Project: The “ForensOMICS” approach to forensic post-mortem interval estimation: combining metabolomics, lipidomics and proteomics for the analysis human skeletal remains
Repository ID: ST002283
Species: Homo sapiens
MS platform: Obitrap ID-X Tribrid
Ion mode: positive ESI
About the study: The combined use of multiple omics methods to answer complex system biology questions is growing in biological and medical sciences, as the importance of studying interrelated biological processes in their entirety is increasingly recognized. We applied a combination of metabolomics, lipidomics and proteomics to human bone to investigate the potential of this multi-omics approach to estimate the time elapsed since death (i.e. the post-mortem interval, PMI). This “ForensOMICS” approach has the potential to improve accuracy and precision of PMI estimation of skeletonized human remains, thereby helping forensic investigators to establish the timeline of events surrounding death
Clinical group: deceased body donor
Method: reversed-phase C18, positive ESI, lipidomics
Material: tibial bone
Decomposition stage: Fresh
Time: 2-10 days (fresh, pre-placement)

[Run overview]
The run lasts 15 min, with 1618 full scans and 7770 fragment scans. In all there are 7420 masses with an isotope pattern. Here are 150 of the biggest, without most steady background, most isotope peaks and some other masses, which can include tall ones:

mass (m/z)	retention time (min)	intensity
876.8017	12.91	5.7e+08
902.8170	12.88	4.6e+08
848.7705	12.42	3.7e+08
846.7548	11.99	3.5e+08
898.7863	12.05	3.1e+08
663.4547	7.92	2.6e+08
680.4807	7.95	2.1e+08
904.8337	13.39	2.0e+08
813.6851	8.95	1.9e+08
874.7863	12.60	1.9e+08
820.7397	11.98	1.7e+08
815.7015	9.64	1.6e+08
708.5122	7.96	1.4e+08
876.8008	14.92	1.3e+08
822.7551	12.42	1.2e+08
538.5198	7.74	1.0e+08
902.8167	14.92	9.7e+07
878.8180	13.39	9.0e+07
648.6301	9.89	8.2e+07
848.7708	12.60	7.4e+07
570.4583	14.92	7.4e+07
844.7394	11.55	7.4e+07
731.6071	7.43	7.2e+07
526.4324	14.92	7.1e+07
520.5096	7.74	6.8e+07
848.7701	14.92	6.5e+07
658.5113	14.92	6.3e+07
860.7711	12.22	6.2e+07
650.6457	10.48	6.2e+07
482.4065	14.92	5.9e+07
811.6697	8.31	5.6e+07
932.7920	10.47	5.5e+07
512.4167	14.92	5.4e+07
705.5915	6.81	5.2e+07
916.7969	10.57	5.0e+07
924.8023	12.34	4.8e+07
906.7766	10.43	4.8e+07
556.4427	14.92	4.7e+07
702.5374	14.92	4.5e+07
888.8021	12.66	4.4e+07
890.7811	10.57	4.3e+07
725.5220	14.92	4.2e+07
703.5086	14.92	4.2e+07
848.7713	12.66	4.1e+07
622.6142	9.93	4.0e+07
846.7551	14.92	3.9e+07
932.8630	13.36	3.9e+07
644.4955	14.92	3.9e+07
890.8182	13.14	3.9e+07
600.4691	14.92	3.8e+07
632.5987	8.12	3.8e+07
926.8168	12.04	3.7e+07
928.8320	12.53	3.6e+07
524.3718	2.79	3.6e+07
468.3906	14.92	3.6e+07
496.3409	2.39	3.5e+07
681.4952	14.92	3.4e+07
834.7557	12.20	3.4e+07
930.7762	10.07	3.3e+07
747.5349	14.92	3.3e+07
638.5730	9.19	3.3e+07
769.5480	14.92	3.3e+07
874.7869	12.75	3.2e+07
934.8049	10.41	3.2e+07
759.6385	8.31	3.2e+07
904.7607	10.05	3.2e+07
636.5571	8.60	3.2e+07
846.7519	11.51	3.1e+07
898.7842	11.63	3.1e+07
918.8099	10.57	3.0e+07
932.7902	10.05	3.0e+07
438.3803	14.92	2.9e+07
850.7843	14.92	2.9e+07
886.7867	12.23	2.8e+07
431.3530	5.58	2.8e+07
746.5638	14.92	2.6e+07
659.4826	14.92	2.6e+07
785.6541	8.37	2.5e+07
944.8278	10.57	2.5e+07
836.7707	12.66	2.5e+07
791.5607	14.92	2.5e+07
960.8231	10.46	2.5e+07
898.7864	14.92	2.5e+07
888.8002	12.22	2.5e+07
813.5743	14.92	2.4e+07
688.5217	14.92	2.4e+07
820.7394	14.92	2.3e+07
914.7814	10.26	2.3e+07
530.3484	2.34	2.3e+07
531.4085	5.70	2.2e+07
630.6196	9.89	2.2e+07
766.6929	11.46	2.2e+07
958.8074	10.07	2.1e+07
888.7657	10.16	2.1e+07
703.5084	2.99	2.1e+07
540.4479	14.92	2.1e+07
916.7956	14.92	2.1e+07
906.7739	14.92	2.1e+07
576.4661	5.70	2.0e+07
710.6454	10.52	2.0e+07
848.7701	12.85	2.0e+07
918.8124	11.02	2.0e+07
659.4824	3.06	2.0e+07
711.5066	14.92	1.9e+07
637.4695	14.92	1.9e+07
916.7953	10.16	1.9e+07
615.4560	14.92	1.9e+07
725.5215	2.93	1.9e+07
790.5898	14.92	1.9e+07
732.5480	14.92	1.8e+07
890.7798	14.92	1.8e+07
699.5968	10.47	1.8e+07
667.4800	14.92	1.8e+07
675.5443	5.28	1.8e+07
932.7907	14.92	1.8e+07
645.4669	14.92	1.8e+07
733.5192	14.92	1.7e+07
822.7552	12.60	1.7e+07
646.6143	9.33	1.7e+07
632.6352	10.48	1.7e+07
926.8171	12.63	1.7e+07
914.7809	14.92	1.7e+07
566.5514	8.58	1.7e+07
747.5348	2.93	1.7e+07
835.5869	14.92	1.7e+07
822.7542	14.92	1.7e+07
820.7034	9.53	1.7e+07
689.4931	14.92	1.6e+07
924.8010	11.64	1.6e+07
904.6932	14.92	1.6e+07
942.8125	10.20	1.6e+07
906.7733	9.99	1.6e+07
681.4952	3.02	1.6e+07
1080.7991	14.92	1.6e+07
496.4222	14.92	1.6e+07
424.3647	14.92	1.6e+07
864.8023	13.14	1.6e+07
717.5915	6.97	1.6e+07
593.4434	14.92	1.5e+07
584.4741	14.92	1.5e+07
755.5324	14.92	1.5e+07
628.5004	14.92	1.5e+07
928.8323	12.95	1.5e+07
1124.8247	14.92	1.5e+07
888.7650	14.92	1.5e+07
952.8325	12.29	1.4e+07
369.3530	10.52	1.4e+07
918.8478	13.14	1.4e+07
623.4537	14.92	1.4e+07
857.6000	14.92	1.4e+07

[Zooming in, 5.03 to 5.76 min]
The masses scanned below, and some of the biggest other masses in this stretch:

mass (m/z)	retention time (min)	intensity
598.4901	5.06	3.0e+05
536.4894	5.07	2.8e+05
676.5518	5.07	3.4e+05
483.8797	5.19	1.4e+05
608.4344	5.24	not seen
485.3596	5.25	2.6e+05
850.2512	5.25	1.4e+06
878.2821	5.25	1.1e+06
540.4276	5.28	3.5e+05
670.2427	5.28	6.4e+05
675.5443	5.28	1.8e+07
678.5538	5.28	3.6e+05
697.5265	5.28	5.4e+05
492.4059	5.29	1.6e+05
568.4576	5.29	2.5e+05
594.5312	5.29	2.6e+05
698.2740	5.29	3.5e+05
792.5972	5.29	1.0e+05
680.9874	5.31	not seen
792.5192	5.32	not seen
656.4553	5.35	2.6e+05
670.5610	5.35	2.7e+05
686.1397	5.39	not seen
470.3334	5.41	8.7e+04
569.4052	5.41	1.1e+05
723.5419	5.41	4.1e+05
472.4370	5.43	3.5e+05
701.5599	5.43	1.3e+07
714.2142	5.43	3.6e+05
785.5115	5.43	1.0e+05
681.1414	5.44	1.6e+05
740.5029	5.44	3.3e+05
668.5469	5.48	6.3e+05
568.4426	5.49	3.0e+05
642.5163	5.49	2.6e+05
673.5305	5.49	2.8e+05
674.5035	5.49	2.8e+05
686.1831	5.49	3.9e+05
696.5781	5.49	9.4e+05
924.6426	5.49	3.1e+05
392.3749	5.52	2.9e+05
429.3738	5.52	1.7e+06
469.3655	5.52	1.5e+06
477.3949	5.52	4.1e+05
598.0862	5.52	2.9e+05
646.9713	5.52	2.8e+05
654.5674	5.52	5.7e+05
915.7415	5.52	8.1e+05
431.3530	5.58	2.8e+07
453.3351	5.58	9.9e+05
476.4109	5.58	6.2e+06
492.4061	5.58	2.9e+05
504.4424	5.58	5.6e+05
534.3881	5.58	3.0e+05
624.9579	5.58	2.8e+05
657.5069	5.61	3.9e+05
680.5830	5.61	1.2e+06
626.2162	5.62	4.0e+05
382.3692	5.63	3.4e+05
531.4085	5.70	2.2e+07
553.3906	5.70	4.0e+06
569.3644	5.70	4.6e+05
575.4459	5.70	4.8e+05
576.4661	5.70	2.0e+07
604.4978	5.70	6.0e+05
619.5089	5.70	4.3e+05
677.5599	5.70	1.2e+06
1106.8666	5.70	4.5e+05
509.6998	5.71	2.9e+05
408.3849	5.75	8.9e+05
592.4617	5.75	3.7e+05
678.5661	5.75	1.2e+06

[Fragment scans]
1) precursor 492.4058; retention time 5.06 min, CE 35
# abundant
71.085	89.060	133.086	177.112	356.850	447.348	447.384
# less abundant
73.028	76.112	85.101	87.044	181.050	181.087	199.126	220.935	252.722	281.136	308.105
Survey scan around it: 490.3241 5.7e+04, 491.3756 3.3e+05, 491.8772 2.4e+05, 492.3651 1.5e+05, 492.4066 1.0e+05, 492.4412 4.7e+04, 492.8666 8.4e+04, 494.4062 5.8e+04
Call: Best ion formula, uncertain: C30H54NO4+. This spectrum alone may not be enough to confirm it. (p = 0.58) The spectrum may be mixed.
Fragment ions: m/z 447.384 C29H51O3+ loss of CH3NO | m/z 447.348 C28H47O4+ loss of C2H7N | m/z 181.087 C10H13O3+ | m/z 181.050 C9H9O4+ | m/z 87.044 C4H7O2+ | m/z 85.101 C6H13+ | m/z 73.028 C3H5O2+ | m/z 71.085 C5H11+

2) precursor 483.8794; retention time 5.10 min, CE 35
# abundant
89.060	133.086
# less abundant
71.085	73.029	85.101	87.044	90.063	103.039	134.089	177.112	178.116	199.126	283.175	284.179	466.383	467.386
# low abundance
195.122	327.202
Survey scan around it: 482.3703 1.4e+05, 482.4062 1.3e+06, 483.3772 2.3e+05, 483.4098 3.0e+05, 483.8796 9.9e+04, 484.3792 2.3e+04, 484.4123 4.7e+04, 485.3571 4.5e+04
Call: By mass alone: 103.039 C4H7O3+, 89.060 C4H9O2+, 87.044 C4H7O2+, 85.101 C6H13+, 73.029 C3H5O2+, 71.085 C5H11+. The spectrum may be mixed.

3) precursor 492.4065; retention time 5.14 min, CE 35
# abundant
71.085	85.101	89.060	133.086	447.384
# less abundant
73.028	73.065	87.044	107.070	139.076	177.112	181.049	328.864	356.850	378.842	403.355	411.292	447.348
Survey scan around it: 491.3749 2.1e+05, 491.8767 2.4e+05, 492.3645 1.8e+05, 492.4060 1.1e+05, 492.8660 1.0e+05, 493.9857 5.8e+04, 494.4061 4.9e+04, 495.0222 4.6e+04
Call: Mass differences fit CH3NO to 447.384. By mass alone: 139.076 C8H11O2+, 107.070 C4H11O3+, 89.060 C4H9O2+, 87.044 C4H7O2+, 85.101 C6H13+, 73.065 C4H9O+, 73.028 C3H5O2+, 71.085 C5H11+. The spectrum may be mixed.

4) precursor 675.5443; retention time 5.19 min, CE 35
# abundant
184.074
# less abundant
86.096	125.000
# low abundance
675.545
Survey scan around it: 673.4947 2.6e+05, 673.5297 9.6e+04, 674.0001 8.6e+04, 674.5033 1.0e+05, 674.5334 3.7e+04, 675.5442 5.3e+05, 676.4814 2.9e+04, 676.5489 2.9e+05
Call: SM 32:1;O2, C37H75N2O6P, [M+H]+; sphingomyelin by its class-specific fragments. Sum composition; the individual chains are not resolved.
Fragment ions: m/z 675.545 C37H76N2O6P+ precursor | m/z 184.074 C5H15NO4P+ | m/z 125.000 C2H6O4P+ | m/z 86.096 C5H12N+

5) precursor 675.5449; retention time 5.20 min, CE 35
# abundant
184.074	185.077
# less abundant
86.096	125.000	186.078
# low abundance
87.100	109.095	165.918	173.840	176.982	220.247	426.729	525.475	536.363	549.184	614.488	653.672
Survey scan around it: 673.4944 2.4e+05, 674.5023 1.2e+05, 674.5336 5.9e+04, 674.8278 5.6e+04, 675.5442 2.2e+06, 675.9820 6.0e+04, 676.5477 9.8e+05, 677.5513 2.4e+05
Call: Level 3: SM 32:1;O2 | C37H75N2O6P | [M+H]+.
Fragment ions: m/z 184.074 C5H15NO4P+ | m/z 125.000 C2H6O4P+ | m/z 86.096 C5H12N+

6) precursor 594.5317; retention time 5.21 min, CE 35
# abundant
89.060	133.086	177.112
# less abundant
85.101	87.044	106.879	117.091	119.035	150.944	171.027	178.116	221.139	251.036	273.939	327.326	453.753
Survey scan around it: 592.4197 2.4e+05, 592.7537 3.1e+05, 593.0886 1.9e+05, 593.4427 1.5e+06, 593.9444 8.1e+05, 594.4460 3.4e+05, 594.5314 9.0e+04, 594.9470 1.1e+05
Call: Likely formula C33H68O7 ([M+NH4]+, ion C33H72NO7+). (p = 0.87) The spectrum may be mixed.
Fragment ions: m/z 119.035 C4H7O4+ | m/z 117.091 C6H13O2+ | m/z 87.044 C4H7O2+ | m/z 85.101 C6H13+
Ranked candidates for C33H68O7 [M+NH4]+: CCCCCCCCCCCCCCCCCCCCCOCCOCCOCCOCCOCCOCCO (in silico) 0.20 | something else 0.80

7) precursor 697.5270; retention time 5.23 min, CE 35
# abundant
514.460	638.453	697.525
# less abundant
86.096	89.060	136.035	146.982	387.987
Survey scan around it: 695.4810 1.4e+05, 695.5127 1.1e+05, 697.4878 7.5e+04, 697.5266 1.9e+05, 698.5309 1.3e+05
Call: Appears at about the same time as scan 4, and together they fit one molecule, C37H75N2O6P, as [M+H]+ there and [M+Na]+ here. Lipid SM 32:1;O2 (C37H75N2O6P, [M+Na]+); chains and positions are not fixed. (p = 0.94).
Fragment ions: m/z 697.525 C37H75N2NaO6P+ precursor | m/z 638.453 C34H66NNaO6P+ loss of C3H9N | m/z 146.982 C2H5NaO4P+ | m/z 86.096 C5H12N+

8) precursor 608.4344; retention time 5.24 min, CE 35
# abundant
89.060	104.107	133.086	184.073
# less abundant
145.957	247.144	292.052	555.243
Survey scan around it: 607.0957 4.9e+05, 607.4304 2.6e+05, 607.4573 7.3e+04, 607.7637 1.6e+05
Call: By mass alone: 104.107 C5H14NO+, 89.060 C4H9O2+.

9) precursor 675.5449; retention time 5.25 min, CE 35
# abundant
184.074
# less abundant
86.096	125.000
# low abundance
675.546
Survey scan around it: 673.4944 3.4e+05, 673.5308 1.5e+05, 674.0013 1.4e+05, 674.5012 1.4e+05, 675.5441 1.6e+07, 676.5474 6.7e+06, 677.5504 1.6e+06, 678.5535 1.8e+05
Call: Likely formula C37H75N2O6P ([M+H]+, ion C37H76N2O6P+). (p = 0.96).
Fragment ions: m/z 675.546 C37H76N2O6P+ precursor | m/z 184.074 C5H15NO4P+ | m/z 125.000 C2H6O4P+ | m/z 86.096 C5H12N+

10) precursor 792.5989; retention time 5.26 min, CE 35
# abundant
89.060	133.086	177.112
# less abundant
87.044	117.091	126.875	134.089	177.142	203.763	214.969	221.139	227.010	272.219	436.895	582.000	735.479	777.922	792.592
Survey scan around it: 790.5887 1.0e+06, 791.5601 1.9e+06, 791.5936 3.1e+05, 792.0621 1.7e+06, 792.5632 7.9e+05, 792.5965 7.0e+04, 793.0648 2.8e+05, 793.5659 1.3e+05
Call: By mass alone: 117.091 C6H13O2+, 89.060 C4H9O2+, 87.044 C4H7O2+. The spectrum may be mixed.

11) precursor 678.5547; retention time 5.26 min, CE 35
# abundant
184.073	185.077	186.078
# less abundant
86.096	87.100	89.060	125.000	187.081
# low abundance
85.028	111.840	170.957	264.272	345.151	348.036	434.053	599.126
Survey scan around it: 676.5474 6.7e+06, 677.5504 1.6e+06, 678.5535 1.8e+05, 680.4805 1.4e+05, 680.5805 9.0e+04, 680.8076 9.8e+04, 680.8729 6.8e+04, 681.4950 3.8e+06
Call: By mass alone: 89.060 C4H9O2+, 86.096 C5H12N+.

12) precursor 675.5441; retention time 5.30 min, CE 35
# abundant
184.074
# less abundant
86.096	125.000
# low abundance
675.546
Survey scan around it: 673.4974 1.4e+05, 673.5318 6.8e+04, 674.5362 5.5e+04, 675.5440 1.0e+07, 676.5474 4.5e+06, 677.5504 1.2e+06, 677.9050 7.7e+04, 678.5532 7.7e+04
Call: Likely formula C37H75N2O6P ([M+H]+, ion C37H76N2O6P+). (p = 0.96).
Fragment ions: m/z 675.546 C37H76N2O6P+ precursor | m/z 184.074 C5H15NO4P+ | m/z 125.000 C2H6O4P+ | m/z 86.096 C5H12N+

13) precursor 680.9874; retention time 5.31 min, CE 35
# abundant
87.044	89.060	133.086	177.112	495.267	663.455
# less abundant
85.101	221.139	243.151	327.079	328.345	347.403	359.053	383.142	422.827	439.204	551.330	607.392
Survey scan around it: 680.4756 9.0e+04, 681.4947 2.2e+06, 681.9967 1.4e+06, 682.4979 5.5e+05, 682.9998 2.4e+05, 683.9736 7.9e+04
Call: By mass alone: 89.060 C4H9O2+, 87.044 C4H7O2+, 85.101 C6H13+.

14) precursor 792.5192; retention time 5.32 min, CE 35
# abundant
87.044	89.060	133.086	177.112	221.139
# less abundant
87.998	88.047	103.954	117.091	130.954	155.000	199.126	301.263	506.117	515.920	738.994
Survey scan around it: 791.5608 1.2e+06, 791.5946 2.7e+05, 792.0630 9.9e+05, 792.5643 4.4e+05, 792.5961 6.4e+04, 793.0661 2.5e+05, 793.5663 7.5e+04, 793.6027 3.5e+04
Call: By mass alone: 117.091 C6H13O2+, 89.060 C4H9O2+, 87.044 C4H7O2+.

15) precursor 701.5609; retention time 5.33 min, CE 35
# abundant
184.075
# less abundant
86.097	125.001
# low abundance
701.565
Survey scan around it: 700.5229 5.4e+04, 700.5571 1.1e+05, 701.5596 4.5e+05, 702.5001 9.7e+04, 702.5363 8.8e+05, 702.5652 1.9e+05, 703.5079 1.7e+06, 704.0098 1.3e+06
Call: Lipid SM 34:2;O2 (C39H77N2O6P, [M+H]+); chains and positions are not fixed. (p = 0.97).
Fragment ions: m/z 701.565 C39H78N2O6P+ precursor | m/z 184.075 C12H10NO+ | m/z 125.001 C2H6O4P+ | m/z 86.097 C5H12N+

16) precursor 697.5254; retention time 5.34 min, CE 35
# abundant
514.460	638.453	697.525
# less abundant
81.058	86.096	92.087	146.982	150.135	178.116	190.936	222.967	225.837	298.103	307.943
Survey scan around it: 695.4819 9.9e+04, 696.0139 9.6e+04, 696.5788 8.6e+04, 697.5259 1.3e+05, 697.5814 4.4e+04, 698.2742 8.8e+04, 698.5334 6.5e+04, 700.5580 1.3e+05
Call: Elutes with scan 4, and together they fit one molecule, C37H75N2O6P, as [M+H]+ there and [M+Na]+ here. Lipid SM 32:1;O2 (C37H75N2O6P, [M+Na]+); chains and positions are not fixed. (p = 0.93).
Fragment ions: m/z 697.525 C37H75N2NaO6P+ precursor | m/z 638.453 C34H66NNaO6P+ loss of C3H9N | m/z 146.982 C2H5NaO4P+ | m/z 86.096 C5H12N+

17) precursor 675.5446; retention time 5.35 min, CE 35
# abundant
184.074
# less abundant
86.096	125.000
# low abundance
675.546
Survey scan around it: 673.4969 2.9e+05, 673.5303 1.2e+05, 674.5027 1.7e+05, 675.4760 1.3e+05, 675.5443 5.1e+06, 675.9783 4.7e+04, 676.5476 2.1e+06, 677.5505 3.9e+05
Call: Likely formula C37H75N2O6P ([M+H]+, ion C37H76N2O6P+). (p = 0.96).
Fragment ions: m/z 675.546 C37H76N2O6P+ precursor | m/z 184.074 C5H15NO4P+ | m/z 125.000 C2H6O4P+ | m/z 86.096 C5H12N+

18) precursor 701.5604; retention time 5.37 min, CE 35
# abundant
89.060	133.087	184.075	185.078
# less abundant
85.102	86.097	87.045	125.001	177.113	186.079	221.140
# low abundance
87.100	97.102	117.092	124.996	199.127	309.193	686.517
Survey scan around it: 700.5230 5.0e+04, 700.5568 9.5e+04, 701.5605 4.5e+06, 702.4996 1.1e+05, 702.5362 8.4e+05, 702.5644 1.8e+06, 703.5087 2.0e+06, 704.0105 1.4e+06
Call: sphingomyelin; SM 34:2;O2; C39H77N2O6P; [M+H]+. Only the total of carbons and double bonds is known.
Fragment ions: m/z 184.075 C12H10NO+ | m/z 125.001 C2H6O4P+ | m/z 117.092 C6H13O2+ | m/z 87.045 C4H7O2+ | m/z 86.097 C5H12N+ | m/z 85.102 C6H13+

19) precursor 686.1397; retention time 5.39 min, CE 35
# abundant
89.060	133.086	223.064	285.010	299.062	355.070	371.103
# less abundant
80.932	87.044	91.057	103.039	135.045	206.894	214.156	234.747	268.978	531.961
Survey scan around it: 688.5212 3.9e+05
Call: By mass alone: 103.039 C4H7O3+, 89.060 C4H9O2+, 87.044 C4H7O2+.

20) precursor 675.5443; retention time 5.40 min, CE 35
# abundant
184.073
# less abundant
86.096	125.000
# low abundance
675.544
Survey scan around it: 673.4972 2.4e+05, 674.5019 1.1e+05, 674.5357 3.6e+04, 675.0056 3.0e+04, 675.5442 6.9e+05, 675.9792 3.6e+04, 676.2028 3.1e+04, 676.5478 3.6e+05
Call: Likely formula C37H75N2O6P ([M+H]+, ion C37H76N2O6P+). (p = 0.96).
Fragment ions: m/z 675.544 C37H76N2O6P+ precursor | m/z 184.073 C5H15NO4P+ | m/z 125.000 C2H6O4P+ | m/z 86.096 C5H12N+

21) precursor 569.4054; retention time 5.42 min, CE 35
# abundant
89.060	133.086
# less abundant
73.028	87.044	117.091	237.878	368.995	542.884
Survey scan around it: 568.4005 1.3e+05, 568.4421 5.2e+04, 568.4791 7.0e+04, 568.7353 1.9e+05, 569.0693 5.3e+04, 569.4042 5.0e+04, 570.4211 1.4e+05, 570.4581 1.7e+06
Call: Best ion formula, uncertain: C32H57O8+. (p = 0.67) The spectrum may be mixed.
Fragment ions: m/z 117.091 C6H13O2+ | m/z 87.044 C4H7O2+ | m/z 73.028 C3H5O2+
Ranked candidates for C32H56O8 [M+H]+: CC(CCC(=O)OCCOCCOCCOCCO)C1CCC2C3CC(O)C4CC(O)CCC4(C)C3CCC12C 0.07 | CC(CCC(=O)OCCOCCOCCOCCO)C1CCC2C3C(O)CC4CC(O)CCC4(C)C3CCC12C 0.04 | something else 0.89

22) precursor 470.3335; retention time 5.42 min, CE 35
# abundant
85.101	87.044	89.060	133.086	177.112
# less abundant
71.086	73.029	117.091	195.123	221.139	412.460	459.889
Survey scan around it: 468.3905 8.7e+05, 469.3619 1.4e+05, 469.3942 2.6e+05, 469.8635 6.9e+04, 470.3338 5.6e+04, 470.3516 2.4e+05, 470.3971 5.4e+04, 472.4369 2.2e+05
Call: Best ion formula, uncertain: C22H48NO9+. (p = 0.60) The spectrum may be mixed.
Fragment ions: m/z 221.139 C10H21O5+ | m/z 195.123 C8H19O5+ | m/z 177.112 C8H17O4+ | m/z 117.091 C6H13O2+ | m/z 89.060 C4H9O2+ | m/z 87.044 C4H7O2+ | m/z 85.101 C6H13+ | m/z 73.029 C3H5O2+ | m/z 71.086 C5H11+
Ranked candidates for C22H44O9 [M+NH4]+: CCCCCCOCCOCCOCCOCCOCCOCCOCCOC(C)=O 0.13 | CCCCCCOCCOCCOCCOCCOCCOCCOCCC(=O)OC 0.07 | something else 0.80

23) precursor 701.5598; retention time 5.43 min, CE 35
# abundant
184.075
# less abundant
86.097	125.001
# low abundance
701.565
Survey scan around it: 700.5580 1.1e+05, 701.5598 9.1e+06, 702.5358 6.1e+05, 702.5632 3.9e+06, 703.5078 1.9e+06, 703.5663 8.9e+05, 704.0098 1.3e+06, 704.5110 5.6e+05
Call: Lipid SM 34:2;O2 (C39H77N2O6P, [M+H]+); chains and positions are not fixed. (p = 0.97).
Fragment ions: m/z 701.565 C39H78N2O6P+ precursor | m/z 184.075 C12H10NO+ | m/z 125.001 C2H6O4P+ | m/z 86.097 C5H12N+

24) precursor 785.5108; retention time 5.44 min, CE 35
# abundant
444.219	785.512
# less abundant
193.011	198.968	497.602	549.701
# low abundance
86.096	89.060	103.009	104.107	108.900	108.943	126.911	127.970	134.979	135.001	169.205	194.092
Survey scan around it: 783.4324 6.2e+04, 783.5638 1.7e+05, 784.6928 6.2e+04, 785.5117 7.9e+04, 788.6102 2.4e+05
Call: By mass alone: 104.107 C5H14NO+, 89.060 C4H9O2+, 86.096 C5H12N+.

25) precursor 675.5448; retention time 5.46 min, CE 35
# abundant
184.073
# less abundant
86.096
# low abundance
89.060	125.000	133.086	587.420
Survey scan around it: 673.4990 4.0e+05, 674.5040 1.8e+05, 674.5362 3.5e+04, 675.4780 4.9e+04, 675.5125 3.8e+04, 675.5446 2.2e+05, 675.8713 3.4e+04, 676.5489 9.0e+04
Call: Level 3: SM 32:1;O2 | C37H75N2O6P | [M+H]+. Only the total of carbons and double bonds is known.
Fragment ions: m/z 184.073 C5H15NO4P+ | m/z 125.000 C2H6O4P+ | m/z 86.096 C5H12N+

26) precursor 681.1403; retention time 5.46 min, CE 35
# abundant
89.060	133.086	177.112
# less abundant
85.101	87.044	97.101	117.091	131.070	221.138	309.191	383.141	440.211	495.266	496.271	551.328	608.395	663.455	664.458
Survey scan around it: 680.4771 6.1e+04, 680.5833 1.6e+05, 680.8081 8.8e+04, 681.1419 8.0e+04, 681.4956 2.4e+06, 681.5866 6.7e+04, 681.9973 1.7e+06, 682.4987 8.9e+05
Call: By mass alone: 131.070 C6H11O3+, 117.091 C6H13O2+, 97.101 C7H13+, 89.060 C4H9O2+, 87.044 C4H7O2+, 85.101 C6H13+. Formula candidates: C28H29N2O18+ 0.11. The spectrum may be mixed.

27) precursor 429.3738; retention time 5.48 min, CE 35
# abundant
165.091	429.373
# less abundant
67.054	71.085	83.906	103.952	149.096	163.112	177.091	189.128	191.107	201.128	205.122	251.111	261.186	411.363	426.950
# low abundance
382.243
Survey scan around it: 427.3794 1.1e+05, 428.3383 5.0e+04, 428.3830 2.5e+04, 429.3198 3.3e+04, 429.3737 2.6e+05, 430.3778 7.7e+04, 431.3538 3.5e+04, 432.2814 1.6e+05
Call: Composition C29H49O2+; not identified further. Possibly formed in the source. (p = 0.98).
Fragment ions: m/z 429.373 C29H49O2+ precursor | m/z 411.363 C29H47O+ loss of H2O | m/z 205.122 C13H17O2+ | m/z 201.128 C14H17O+ | m/z 191.107 C12H15O2+ | m/z 189.128 C13H17O+ | m/z 177.091 C11H13O2+ | m/z 165.091 C10H13O2+ | m/z 163.112 C11H15O+ | m/z 149.096 C10H13O+ | m/z 71.085 C5H11+ | m/z 67.054 C5H7+

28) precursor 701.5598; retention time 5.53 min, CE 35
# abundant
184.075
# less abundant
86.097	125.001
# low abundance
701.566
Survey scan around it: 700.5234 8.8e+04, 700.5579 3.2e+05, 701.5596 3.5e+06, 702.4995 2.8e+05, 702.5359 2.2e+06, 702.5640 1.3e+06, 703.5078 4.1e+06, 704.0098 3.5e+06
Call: Lipid SM 34:2;O2 (C39H77N2O6P, [M+H]+); chains and positions are not fixed. (p = 0.97).
Fragment ions: m/z 701.566 C39H78N2O6P+ precursor | m/z 184.075 C12H10NO+ | m/z 125.001 C2H6O4P+ | m/z 86.097 C5H12N+

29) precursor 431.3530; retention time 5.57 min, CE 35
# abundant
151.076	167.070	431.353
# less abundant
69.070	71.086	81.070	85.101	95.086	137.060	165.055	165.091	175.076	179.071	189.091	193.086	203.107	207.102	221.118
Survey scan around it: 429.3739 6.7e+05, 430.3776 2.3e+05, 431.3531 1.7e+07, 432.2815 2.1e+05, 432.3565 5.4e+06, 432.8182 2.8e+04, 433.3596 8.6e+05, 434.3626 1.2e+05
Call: Composition C28H47O3+; not identified further. (p = 0.99).
Fragment ions: m/z 431.353 C28H47O3+ precursor | m/z 221.118 C13H17O3+ | m/z 207.102 C12H15O3+ | m/z 203.107 C13H15O2+ | m/z 193.086 C11H13O3+ | m/z 189.091 C12H13O2+ | m/z 179.071 C10H11O3+ | m/z 175.076 C11H11O2+ | m/z 167.070 C9H11O3+ | m/z 165.091 C10H13O2+ | m/z 165.055 C9H9O3+ | m/z 151.076 C9H11O2+ | m/z 137.060 C8H9O2+ | m/z 95.086 C7H11+ | m/z 85.101 C6H13+ | m/z 81.070 C6H9+ | m/z 71.086 C5H11+ | m/z 69.070 C5H9+

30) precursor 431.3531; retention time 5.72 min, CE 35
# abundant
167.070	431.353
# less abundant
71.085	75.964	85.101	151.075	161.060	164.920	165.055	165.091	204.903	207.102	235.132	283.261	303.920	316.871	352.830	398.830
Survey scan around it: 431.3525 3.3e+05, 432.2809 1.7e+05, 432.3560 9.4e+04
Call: Likely formula C28H46O3 ([M+H]+, ion C28H47O3+). A better scan would help confirm this. (p = 0.71).
Fragment ions: m/z 431.353 C28H47O3+ precursor | m/z 235.132 C14H19O3+ | m/z 207.102 C12H15O3+ | m/z 167.070 C9H11O3+ | m/z 165.091 C10H13O2+ | m/z 165.055 C9H9O3+ | m/z 161.060 C10H9O2+ | m/z 151.075 C9H11O2+ | m/z 85.101 C6H13+ | m/z 71.085 C5H11+
Ranked candidates for C28H46O3 [M+H]+: CC(=CCC1=C(O)C(C)=C(C)C(=O)C1=O)CCCC(C)CCCC(C)CCCC(C)C 0.23 | CC1=C(C)C2=C(CCC(C)(CCCC(C)CCCC(C)CCCC(C)C)O2)C(=O)C1=O 0.17 | 2-hexadecyl-2,7,8-trimethyl-3,4-dihydrochromene-5,6-dione, CCCCCCCCCCCCCCCCC1(C)CCC2=C(O1)C(C)=C(C)C(=O)C2=O 0.03 | something else 0.57

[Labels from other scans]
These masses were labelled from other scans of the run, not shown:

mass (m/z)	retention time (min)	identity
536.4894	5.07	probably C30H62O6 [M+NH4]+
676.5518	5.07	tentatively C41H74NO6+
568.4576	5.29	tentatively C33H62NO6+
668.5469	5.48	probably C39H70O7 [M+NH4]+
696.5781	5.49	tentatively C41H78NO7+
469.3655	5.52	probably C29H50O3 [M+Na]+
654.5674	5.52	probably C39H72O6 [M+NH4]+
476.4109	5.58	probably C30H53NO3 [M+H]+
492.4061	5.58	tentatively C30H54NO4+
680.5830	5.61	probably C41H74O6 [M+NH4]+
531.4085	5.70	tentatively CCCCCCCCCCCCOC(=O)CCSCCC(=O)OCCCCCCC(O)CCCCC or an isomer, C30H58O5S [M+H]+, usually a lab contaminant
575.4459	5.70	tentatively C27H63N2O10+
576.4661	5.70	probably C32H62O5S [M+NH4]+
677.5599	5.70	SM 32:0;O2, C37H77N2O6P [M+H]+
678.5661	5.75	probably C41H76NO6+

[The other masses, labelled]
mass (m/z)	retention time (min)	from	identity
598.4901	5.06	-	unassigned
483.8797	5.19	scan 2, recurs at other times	unassigned (perhaps background, or a peak's tail)
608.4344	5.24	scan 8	unassigned
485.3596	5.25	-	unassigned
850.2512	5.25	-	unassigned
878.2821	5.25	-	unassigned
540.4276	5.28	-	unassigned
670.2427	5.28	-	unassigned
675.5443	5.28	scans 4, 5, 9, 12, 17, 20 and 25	SM 32:1;O2, C37H75N2O6P [M+H]+
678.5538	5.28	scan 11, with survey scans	probably an isotope peak of 675.5443
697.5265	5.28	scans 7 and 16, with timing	probably [M+Na]+ of the molecule that gives 675.5443 (SM 32:1;O2)
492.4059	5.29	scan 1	tentatively C30H54NO4+ (the spectrum may be mixed)
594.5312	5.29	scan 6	probably C33H68O7 [M+NH4]+ (the spectrum may be mixed)
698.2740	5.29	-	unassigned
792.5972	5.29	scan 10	unassigned
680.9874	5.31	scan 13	unassigned
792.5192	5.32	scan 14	unassigned
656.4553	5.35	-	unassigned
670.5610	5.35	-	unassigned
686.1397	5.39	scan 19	unassigned
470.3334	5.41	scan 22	tentatively C22H48NO9+ (the spectrum may be mixed)
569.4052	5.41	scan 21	tentatively C32H57O8+ (the spectrum may be mixed)
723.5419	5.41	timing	probably [M+Na]+ of the molecule that gives 701.5599 (SM 34:2;O2)
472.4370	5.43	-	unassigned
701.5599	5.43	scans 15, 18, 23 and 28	SM 34:2;O2, C39H77N2O6P [M+H]+
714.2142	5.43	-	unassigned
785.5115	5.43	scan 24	unassigned
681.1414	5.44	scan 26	unassigned
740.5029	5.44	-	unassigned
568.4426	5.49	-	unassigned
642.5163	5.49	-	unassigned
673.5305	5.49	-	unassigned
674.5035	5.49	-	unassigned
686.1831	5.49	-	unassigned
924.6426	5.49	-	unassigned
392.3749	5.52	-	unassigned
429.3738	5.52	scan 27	C29H49O2+
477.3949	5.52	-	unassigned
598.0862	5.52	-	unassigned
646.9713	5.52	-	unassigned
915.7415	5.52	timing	probably [2M+Na]+ of the molecule that gives 469.3655 (C29H50O3)
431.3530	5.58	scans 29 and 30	probably C28H46O3 [M+H]+
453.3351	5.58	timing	probably [M+Na]+ of the molecule that gives 431.3530 (C28H46O3)
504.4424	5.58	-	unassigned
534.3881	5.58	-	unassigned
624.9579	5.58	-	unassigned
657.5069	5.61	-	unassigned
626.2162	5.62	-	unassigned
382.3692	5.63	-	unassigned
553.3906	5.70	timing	probably [M+Na]+ of the molecule that gives 531.4085 (tentatively CCCCCCCCCCCCOC(=O)CCSCCC(=O)OCCCCCCC(O)CCCCC or an isomer), usually a lab contaminant
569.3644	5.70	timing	probably [M+K]+ of the molecule that gives 531.4085 (tentatively CCCCCCCCCCCCOC(=O)CCSCCC(=O)OCCCCCCC(O)CCCCC or an isomer), usually a lab contaminant
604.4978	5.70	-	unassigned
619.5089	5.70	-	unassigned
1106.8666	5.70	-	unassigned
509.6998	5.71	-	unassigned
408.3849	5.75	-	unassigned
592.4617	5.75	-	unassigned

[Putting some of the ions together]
- At 5.28 min, 2 masses probably come from one molecule, SM 32:1;O2 (C37H75N2O6P): 675.5443 [M+H]+ and 697.5265 [M+Na]+.
- At 5.43 min, 2 masses probably come from one molecule, SM 34:2;O2 (C39H77N2O6P): 701.5599 [M+H]+ and 723.5419 [M+Na]+.
- At 5.52 min, 2 masses probably come from one molecule, C29H50O3: 469.3655 [M+Na]+ and 915.7415 [2M+Na]+.
- At 5.58 min, 2 masses probably come from one molecule, C28H46O3: 431.3530 [M+H]+ and 453.3351 [M+Na]+.
- At 5.70 min, 3 masses probably come from one molecule, tentatively CCCCCCCCCCCCOC(=O)CCSCCC(=O)OCCCCCCC(O)CCCCC or an isomer (C30H58O5S), usually a lab contaminant: 531.4085 [M+H]+, 553.3906 [M+Na]+ and 569.3644 [M+K]+.